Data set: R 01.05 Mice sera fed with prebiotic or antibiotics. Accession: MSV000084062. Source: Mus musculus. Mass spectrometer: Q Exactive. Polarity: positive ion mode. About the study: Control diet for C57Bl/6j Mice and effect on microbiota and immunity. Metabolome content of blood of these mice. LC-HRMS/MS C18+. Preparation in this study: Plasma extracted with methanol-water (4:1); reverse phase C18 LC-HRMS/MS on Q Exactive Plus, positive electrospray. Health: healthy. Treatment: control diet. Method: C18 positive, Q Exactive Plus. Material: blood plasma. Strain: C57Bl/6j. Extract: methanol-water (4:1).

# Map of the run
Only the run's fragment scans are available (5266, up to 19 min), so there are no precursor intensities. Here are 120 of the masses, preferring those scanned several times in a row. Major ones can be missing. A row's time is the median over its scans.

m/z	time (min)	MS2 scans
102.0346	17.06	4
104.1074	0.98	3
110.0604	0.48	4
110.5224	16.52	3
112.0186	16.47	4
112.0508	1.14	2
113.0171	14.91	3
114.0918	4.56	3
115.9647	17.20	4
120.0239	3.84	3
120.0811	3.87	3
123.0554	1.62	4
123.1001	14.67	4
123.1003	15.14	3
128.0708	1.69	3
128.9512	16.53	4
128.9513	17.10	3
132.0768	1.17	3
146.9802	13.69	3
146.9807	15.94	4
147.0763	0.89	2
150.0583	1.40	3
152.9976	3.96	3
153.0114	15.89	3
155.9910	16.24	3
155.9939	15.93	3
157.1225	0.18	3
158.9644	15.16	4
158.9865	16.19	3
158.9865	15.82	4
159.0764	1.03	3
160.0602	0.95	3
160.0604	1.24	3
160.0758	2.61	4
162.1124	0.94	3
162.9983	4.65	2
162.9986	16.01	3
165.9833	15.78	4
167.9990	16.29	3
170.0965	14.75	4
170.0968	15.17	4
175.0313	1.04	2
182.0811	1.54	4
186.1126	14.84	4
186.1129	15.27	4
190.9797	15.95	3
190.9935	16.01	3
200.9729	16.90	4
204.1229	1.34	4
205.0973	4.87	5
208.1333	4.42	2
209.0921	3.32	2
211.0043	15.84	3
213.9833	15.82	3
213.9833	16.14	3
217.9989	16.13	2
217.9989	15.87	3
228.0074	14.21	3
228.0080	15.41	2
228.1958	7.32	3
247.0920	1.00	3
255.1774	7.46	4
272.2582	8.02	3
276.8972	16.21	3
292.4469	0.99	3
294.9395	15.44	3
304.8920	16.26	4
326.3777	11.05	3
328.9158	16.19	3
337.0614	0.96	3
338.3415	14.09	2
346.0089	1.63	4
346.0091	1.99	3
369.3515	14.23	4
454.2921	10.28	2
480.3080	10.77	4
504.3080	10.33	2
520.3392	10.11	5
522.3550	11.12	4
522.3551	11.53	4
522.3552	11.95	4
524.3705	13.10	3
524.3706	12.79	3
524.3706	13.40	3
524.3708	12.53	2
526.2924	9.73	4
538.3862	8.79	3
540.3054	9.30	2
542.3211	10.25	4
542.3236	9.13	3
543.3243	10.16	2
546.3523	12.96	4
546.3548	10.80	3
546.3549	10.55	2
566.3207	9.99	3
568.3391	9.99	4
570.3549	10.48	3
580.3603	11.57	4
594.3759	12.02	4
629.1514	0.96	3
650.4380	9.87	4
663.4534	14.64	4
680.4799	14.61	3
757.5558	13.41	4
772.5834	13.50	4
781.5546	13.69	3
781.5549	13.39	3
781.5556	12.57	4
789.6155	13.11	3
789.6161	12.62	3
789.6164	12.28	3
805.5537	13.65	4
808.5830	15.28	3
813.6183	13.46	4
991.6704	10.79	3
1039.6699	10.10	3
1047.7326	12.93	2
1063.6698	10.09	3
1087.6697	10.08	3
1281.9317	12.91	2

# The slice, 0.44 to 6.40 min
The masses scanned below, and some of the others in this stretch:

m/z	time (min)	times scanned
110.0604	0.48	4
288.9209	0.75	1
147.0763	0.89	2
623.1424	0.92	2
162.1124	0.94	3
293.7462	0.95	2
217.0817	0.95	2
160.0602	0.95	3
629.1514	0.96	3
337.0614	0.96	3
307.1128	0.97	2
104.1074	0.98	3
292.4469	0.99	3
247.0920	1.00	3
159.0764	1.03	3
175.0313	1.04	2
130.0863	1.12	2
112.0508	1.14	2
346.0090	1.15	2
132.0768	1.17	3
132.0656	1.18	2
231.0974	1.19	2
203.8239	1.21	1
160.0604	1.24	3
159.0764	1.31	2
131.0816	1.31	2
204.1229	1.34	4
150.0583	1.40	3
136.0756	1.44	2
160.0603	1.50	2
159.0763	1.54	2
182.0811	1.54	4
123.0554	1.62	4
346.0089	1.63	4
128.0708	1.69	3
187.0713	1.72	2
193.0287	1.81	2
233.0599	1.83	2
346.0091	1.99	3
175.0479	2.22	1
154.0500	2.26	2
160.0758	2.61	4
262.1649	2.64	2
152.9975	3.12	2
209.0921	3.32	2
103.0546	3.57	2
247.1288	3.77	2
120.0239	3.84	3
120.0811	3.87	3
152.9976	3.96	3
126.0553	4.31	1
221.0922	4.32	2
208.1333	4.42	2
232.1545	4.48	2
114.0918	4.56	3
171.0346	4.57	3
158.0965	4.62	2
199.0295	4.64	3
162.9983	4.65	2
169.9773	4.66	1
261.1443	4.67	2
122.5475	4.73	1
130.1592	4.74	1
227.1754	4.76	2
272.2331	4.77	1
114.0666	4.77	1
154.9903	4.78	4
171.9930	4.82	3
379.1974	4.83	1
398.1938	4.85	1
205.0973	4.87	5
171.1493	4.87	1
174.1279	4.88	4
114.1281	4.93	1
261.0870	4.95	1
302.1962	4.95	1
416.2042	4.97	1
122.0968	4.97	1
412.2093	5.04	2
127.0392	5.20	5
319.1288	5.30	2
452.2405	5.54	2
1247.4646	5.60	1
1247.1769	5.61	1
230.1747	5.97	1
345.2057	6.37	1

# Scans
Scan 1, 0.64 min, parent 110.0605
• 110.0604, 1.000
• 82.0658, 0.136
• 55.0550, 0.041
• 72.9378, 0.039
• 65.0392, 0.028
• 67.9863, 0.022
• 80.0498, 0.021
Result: Composition C6H8NO+; not identified further.
Fragment ions: 110.0604 = C6H8NO+ (precursor) | 82.0658 = C5H8N+ loss of CO | 80.0498 = C5H6N+ loss of CH2O | 65.0392 = C5H5+ loss of CH3NO | 55.0550 = C4H7+ loss of C2HNO

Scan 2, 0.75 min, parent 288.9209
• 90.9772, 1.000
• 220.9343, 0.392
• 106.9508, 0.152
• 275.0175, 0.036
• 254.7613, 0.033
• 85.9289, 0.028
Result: Likely inorganic or metal-containing ion.

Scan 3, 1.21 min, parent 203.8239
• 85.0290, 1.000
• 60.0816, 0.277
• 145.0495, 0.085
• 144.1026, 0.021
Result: No confident formula. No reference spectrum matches.

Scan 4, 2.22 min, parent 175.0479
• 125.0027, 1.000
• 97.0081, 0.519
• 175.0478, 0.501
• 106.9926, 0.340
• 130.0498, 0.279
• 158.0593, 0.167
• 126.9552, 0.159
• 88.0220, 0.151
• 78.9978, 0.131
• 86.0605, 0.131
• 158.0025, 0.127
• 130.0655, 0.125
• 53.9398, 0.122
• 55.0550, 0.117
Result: Best ion formula, uncertain: C7H8N2NaO2+. Another ion of the same compound would help confirm this. Some main peaks are unassigned, so the spectrum may be mixed.

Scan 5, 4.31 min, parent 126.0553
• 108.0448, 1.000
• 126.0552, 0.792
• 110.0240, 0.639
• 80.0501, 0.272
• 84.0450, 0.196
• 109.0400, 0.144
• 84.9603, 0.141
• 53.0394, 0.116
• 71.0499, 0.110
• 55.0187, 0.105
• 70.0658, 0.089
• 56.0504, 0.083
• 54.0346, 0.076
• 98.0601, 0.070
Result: Likely formula C6H7NO2 ([M+H]+, ion C6H8NO2+).
Fragment ions: 126.0552 = C6H8NO2+ (precursor) | 110.0240 = C5H4NO2+ loss of CH4 | 108.0448 = C6H6NO+ loss of H2O | 98.0601 = C5H8NO+ loss of CO | 84.0450 = C4H6NO+ loss of C2H2O | 80.0501 = C5H6N+ loss of CH2O2 | 71.0499 = C4H7O+ loss of C2HNO | 70.0658 = C4H8N+ loss of C2O2 | 56.0504 = C3H6N+ loss of C3H2O2 | 55.0187 = C3H3O+ loss of C3H5NO | 54.0346 = C3H4N+ loss of C3H4O2 | 53.0394 = C4H5+ loss of C2H3NO2
Possible structures for C6H7NO2 [M+H]+ (probability): 4-Aminocatechol, Nc1ccc(O)c(O)c1 (0.18) | 4-aminobenzene-1,3-diol, Nc1ccc(O)cc1O (0.09) | 3-iminocyclohexane-1,2-dione, N=C1CCCC(=O)C1=O (0.05) | 2-aminobenzene-1,3-diol, Nc1c(O)cccc1O (0.05) | aminohydroquinone, Nc1cc(O)ccc1O (0.04) | none of these (0.59)

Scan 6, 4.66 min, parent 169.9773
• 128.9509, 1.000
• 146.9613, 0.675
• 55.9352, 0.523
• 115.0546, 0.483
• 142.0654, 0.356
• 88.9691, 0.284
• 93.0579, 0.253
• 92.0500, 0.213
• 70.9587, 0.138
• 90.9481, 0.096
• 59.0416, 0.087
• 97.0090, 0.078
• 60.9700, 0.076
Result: Likely inorganic or metal-containing ion.

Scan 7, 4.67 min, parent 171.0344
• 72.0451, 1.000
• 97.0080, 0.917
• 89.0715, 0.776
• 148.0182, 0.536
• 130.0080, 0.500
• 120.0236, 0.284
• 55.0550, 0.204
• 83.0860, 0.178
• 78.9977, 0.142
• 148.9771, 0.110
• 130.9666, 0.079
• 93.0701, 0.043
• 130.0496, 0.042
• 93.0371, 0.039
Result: By mass alone: 55.0550 C4H7+. No confident formula. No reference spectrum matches.

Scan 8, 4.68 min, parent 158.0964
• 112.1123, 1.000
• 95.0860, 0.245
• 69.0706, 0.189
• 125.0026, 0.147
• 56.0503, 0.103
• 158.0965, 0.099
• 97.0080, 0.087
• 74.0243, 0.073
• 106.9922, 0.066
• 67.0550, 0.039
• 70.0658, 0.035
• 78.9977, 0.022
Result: Best ion formula, uncertain: C11H12N+. May be an in-source fragment. Some main peaks are unassigned, so the spectrum may be mixed.

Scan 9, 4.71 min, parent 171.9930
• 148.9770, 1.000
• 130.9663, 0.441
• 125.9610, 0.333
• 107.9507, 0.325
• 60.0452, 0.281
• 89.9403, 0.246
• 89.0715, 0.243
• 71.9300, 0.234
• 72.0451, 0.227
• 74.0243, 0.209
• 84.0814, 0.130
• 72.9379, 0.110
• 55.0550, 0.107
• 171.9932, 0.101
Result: Likely iron adduct ion: FeC4H8N2O2+.

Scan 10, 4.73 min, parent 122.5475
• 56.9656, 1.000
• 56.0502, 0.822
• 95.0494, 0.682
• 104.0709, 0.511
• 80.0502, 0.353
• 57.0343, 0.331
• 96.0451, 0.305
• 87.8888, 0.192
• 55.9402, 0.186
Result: No confident formula. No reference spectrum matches.

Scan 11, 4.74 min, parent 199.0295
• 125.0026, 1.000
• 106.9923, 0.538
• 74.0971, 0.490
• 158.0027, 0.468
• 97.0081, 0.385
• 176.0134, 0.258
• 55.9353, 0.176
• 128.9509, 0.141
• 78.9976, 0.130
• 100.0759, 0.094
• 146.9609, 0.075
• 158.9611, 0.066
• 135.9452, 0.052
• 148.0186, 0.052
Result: No confident formula. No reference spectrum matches.

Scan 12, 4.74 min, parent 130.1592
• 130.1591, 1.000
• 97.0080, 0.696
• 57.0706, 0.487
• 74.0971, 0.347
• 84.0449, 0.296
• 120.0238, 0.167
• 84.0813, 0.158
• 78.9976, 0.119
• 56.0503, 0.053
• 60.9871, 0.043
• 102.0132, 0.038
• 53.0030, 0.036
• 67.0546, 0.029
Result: Best ion formula, uncertain: C8H20N+.

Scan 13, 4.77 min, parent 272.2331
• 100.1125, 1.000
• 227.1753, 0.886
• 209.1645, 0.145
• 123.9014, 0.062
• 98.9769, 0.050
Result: Mass differences fit C2H7N to 227.1753. By mass alone: 100.1125 C6H14N+. Candidate ion formulas, none certain: C14H30N3O2+, score 0.46. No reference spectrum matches.

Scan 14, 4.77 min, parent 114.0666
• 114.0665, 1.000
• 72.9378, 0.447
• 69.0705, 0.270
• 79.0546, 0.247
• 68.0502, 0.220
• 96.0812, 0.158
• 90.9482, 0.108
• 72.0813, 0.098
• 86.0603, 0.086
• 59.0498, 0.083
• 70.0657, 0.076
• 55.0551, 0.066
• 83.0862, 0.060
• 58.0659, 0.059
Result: Composition C4H8N3O+; not identified further. A better scan would help confirm this.

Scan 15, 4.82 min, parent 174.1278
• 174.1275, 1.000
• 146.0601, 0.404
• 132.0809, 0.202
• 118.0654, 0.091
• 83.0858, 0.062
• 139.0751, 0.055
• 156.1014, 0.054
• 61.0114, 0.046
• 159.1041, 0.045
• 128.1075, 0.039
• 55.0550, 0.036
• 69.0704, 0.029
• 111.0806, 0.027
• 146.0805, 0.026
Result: Composition C12H16N+; not identified further. A better scan would help confirm this.

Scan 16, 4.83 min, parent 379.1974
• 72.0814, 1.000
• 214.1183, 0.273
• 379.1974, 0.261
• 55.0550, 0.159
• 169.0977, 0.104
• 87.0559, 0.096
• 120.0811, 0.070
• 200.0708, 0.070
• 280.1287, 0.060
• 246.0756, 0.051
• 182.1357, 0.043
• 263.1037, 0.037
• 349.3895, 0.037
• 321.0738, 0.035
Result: [M+H]+ of C18H26N4O5; probably Val-Asn-Phe, CC(C)C(N)C(=O)NC(CC(N)=O)C(=O)NC(Cc1ccccc1)C(=O)O or a near isomer. Likely class: Polypeptides.
Fragment ions: 379.1974 = C18H27N4O5+ (precursor) | 200.0708 = C12H10NO2+ | 169.0977 = C8H13N2O2+ | 120.0811 = C8H10N+ | 87.0559 = C3H7N2O+ | 72.0814 = C4H10N+ | 55.0550 = C4H7+

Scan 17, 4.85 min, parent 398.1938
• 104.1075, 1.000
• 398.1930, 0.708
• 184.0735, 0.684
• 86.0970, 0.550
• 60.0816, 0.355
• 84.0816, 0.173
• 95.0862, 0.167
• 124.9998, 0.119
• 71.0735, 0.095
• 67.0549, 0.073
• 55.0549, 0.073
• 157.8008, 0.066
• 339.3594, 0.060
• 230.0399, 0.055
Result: Tentatively the lipid LPC 8:1;O (C16H32NO8P, [M+H]+).
Fragment ions: 398.1930 = C16H33NO8P+ (precursor) | 184.0735 = C5H15NO4P+ | 124.9998 = C2H6O4P+ | 104.1075 = C5H14NO+ | 95.0862 = C7H11+ | 86.0970 = C5H12N+ | 84.0816 = C5H10N+ | 67.0549 = C5H7+ | 60.0816 = C3H10N+ | 55.0549 = C4H7+

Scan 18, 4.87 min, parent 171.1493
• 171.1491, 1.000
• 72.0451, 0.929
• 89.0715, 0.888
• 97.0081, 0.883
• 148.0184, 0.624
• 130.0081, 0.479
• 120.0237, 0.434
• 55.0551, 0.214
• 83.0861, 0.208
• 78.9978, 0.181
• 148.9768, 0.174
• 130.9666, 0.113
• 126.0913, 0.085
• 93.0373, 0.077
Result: Likely formula C9H18N2O ([M+H]+, ion C9H19N2O+).

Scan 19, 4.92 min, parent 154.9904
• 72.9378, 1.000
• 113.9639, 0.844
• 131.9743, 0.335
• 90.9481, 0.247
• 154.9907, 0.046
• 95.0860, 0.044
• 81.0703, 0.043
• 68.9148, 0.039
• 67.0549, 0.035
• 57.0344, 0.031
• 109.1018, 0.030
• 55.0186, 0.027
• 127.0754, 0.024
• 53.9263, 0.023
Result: Likely inorganic or metal-containing ion.

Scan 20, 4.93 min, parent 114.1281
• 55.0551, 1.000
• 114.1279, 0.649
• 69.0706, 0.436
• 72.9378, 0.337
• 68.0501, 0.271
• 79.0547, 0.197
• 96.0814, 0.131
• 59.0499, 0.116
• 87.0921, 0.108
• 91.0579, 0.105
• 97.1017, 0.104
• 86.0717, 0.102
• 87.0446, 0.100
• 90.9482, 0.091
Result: Best ion formula, uncertain: C7H16N+.
Fragment ions: 114.1279 = C7H16N+ (precursor) | 97.1017 = C7H13+ loss of NH3 | 69.0706 = C5H9+ loss of C2H7N | 55.0551 = C4H7+ loss of C3H9N

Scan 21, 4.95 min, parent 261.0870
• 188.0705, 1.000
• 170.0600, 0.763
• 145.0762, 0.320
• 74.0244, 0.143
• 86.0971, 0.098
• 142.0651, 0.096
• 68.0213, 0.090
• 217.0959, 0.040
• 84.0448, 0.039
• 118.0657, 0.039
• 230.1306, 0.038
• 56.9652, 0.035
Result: Likely O=C(O)C1Cc2c([nH]c3ccccc23)C(C(=O)O)N1 (C13H12N2O4, [M+H]+).
Fragment ions: 188.0705 = C11H10NO2+ loss of C2H3NO2 | 170.0600 = C11H8NO+ loss of C2H5NO3 | 145.0762 = C9H9N2+ | 142.0651 = C10H8N+ | 74.0244 = C2H4NO2+
Possible structures for C13H12N2O4 [M+H]+ (probability): O=C(O)C1Cc2c([nH]c3ccccc23)C(C(=O)O)N1 (0.72) | none of these (0.28)

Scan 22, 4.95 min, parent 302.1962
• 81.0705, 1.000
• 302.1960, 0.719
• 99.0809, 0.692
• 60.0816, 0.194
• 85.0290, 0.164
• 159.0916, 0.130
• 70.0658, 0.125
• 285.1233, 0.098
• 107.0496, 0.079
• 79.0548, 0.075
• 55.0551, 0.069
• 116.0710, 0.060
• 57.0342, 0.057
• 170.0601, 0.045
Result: Likely formula C15H27NO5 ([M+H]+, ion C15H28NO5+).
Fragment ions: 302.1960 = C15H28NO5+ (precursor) | 116.0710 = C5H10NO2+ | 107.0496 = C7H7O+ | 99.0809 = C6H11O+ | 85.0290 = C4H5O2+ | 81.0705 = C6H9+ | 79.0548 = C6H7+ | 70.0658 = C4H8N+ | 60.0816 = C3H10N+ | 57.0342 = C3H5O+ | 55.0551 = C4H7+

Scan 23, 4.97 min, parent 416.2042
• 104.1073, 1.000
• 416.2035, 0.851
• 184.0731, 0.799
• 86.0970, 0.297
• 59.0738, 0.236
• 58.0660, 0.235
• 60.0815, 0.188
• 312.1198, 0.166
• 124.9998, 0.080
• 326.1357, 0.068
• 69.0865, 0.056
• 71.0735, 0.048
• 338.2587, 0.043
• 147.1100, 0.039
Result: Tentatively the lipid LPC 8:0;O2 (C16H34NO9P, [M+H]+).
Fragment ions: 416.2035 = C16H35NO9P+ (precursor) | 184.0731 = C5H15NO4P+ | 124.9998 = C2H6O4P+ | 104.1073 = C5H14NO+ | 86.0970 = C5H12N+ | 60.0815 = C3H10N+ | 58.0660 = C3H8N+

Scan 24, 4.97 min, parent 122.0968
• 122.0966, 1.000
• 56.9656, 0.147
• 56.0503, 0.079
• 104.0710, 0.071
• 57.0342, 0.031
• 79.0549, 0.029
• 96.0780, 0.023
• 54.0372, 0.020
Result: Composition C8H12N+; not identified further. A better scan would help confirm this.

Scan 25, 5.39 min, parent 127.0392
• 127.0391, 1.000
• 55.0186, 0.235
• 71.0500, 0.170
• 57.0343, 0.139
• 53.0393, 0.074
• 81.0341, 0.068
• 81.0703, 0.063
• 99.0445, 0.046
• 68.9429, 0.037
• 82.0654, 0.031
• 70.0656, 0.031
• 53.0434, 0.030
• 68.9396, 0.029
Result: Mass differences fit CO to 99.0445, CH2O2 to 81.0341, C2H2O3 to 53.0393. By mass alone: 99.0445 C5H7O2+, 81.0341 C5H5O+, 71.0500 C4H7O+, 57.0343 C3H5O+, 55.0186 C3H3O+, 53.0393 C4H5+. No confident formula. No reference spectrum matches.

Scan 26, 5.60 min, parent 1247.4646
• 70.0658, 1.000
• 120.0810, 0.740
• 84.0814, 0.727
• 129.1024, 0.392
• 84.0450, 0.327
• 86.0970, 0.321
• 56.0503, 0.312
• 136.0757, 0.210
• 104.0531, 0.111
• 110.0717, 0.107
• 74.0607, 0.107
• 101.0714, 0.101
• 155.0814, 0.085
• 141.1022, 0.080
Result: By mass alone: 120.0810 C8H10N+, 110.0717 C5H8N3+, 101.0714 C4H9N2O+, 86.0970 C5H12N+, 84.0814 C5H10N+, 84.0450 C4H6NO+, 74.0607 C3H8NO+, 70.0658 C4H8N+, 56.0503 C3H6N+. No confident formula. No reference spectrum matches.

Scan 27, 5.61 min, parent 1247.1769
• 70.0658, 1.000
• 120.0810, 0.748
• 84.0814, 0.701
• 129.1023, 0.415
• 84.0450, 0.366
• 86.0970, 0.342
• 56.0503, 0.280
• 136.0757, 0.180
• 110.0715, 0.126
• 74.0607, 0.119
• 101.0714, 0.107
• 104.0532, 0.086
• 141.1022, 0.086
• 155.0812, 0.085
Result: By mass alone: 120.0810 C8H10N+, 110.0715 C5H8N3+, 101.0714 C4H9N2O+, 86.0970 C5H12N+, 84.0814 C5H10N+, 84.0450 C4H6NO+, 74.0607 C3H8NO+, 70.0658 C4H8N+, 56.0503 C3H6N+. No confident formula. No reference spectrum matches.

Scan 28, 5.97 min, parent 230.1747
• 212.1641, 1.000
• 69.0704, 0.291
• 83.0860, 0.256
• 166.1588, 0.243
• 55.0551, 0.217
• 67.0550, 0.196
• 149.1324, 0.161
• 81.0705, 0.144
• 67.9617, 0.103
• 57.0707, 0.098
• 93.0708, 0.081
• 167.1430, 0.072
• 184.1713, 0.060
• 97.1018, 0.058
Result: Likely formula C12H23NO3 ([M+H]+, ion C12H24NO3+).
Fragment ions: 184.1713 = C11H22NO+ loss of CH2O2 | 167.1430 = C11H19O+ loss of CH5NO2 | 166.1588 = C11H20N+ loss of CH2O2 + H2O | 149.1324 = C11H17+ | 97.1018 = C7H13+ | 93.0708 = C7H9+ | 83.0860 = C6H11+ | 81.0705 = C6H9+ | 69.0704 = C5H9+ | 67.0550 = C5H7+ | 57.0707 = C4H9+ | 55.0551 = C4H7+

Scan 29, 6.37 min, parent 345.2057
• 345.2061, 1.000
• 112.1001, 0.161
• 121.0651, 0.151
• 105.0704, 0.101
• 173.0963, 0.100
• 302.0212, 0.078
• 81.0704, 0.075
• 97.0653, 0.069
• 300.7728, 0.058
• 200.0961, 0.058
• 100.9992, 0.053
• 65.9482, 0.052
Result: Composition C21H29O4+; not identified further.
Fragment ions: 345.2061 = C21H29O4+ (precursor) | 173.0963 = C12H13O+ | 121.0651 = C8H9O+ | 105.0704 = C8H9+ | 97.0653 = C6H9O+ | 81.0704 = C6H9+

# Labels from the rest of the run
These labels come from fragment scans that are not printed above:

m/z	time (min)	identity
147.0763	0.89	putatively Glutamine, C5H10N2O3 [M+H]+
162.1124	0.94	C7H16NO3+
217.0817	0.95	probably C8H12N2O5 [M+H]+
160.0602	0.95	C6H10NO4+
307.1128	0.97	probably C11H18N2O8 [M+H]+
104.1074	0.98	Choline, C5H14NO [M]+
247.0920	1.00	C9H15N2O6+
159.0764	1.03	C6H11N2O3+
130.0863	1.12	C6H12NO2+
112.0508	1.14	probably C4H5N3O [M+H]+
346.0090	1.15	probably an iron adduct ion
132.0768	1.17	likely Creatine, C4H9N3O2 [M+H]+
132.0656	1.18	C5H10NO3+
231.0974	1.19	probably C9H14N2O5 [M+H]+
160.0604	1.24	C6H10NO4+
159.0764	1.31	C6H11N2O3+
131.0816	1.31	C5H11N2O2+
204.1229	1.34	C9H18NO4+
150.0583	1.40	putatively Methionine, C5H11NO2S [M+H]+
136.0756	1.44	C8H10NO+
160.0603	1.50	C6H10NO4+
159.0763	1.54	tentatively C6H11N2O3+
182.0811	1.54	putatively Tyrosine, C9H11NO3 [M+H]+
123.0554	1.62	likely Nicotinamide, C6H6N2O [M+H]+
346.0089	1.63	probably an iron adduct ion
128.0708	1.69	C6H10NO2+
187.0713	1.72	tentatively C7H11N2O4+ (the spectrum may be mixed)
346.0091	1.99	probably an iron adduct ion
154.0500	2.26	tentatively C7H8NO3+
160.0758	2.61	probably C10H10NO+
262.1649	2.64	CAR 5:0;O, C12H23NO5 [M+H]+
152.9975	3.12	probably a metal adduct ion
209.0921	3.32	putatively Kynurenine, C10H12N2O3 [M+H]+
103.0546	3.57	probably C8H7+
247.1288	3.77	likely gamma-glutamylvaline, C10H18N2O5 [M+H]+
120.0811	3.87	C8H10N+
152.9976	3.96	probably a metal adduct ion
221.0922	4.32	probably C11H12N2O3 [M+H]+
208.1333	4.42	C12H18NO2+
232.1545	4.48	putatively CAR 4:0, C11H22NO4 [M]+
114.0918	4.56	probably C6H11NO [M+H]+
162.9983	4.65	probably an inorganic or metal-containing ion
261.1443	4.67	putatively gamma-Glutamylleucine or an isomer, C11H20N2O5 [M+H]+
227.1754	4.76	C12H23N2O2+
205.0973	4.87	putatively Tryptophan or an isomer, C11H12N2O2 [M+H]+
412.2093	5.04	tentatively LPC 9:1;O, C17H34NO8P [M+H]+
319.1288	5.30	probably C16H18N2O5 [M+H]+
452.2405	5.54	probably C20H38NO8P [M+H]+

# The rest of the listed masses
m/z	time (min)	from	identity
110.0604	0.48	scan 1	C6H8NO+
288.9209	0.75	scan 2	probably an inorganic or metal-containing ion
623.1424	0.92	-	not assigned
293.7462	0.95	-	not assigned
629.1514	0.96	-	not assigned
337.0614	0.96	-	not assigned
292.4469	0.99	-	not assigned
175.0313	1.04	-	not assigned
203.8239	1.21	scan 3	not assigned
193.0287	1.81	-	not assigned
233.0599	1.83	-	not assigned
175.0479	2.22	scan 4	tentatively C7H8N2NaO2+ (the spectrum may be mixed)
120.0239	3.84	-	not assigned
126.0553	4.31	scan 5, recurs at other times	probably C6H7NO2 [M+H]+ (perhaps background, or a peak's tail)
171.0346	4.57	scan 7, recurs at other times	not assigned (perhaps background, or a peak's tail)
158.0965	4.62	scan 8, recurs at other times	tentatively C11H12N+ (the spectrum may be mixed) (perhaps background, or a peak's tail)
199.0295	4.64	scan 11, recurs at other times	not assigned (perhaps background, or a peak's tail)
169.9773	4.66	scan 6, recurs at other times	probably an inorganic or metal-containing ion (perhaps background, or a peak's tail)
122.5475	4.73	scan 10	not assigned
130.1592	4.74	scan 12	tentatively C8H20N+
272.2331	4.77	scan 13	not assigned
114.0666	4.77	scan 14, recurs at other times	probably C4H8N3O+ (perhaps background, or a peak's tail)
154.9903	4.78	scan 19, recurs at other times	probably an inorganic or metal-containing ion (perhaps background, or a peak's tail)
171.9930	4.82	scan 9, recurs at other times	probably an iron adduct ion (perhaps background, or a peak's tail)
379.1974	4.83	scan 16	likely Val-Asn-Phe or an isomer, C18H26N4O5 [M+H]+
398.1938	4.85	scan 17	tentatively LPC 8:1;O, C16H32NO8P [M+H]+
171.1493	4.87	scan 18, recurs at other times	probably C9H18N2O [M+H]+ (perhaps background, or a peak's tail)
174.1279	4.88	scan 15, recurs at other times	probably C12H16N+ (perhaps background, or a peak's tail)
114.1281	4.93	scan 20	tentatively C7H16N+
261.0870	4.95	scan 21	likely O=C(O)C1Cc2c([nH]c3ccccc23)C(C(=O)O)N1, C13H12N2O4 [M+H]+
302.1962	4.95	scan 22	probably C15H27NO5 [M+H]+
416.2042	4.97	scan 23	tentatively LPC 8:0;O2, C16H34NO9P [M+H]+
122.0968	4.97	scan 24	probably C8H12N+
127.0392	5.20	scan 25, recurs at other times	not assigned (perhaps background, or a peak's tail)
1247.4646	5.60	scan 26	not assigned
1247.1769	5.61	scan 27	not assigned
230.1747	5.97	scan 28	probably C12H23NO3 [M+H]+
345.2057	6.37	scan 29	C21H29O4+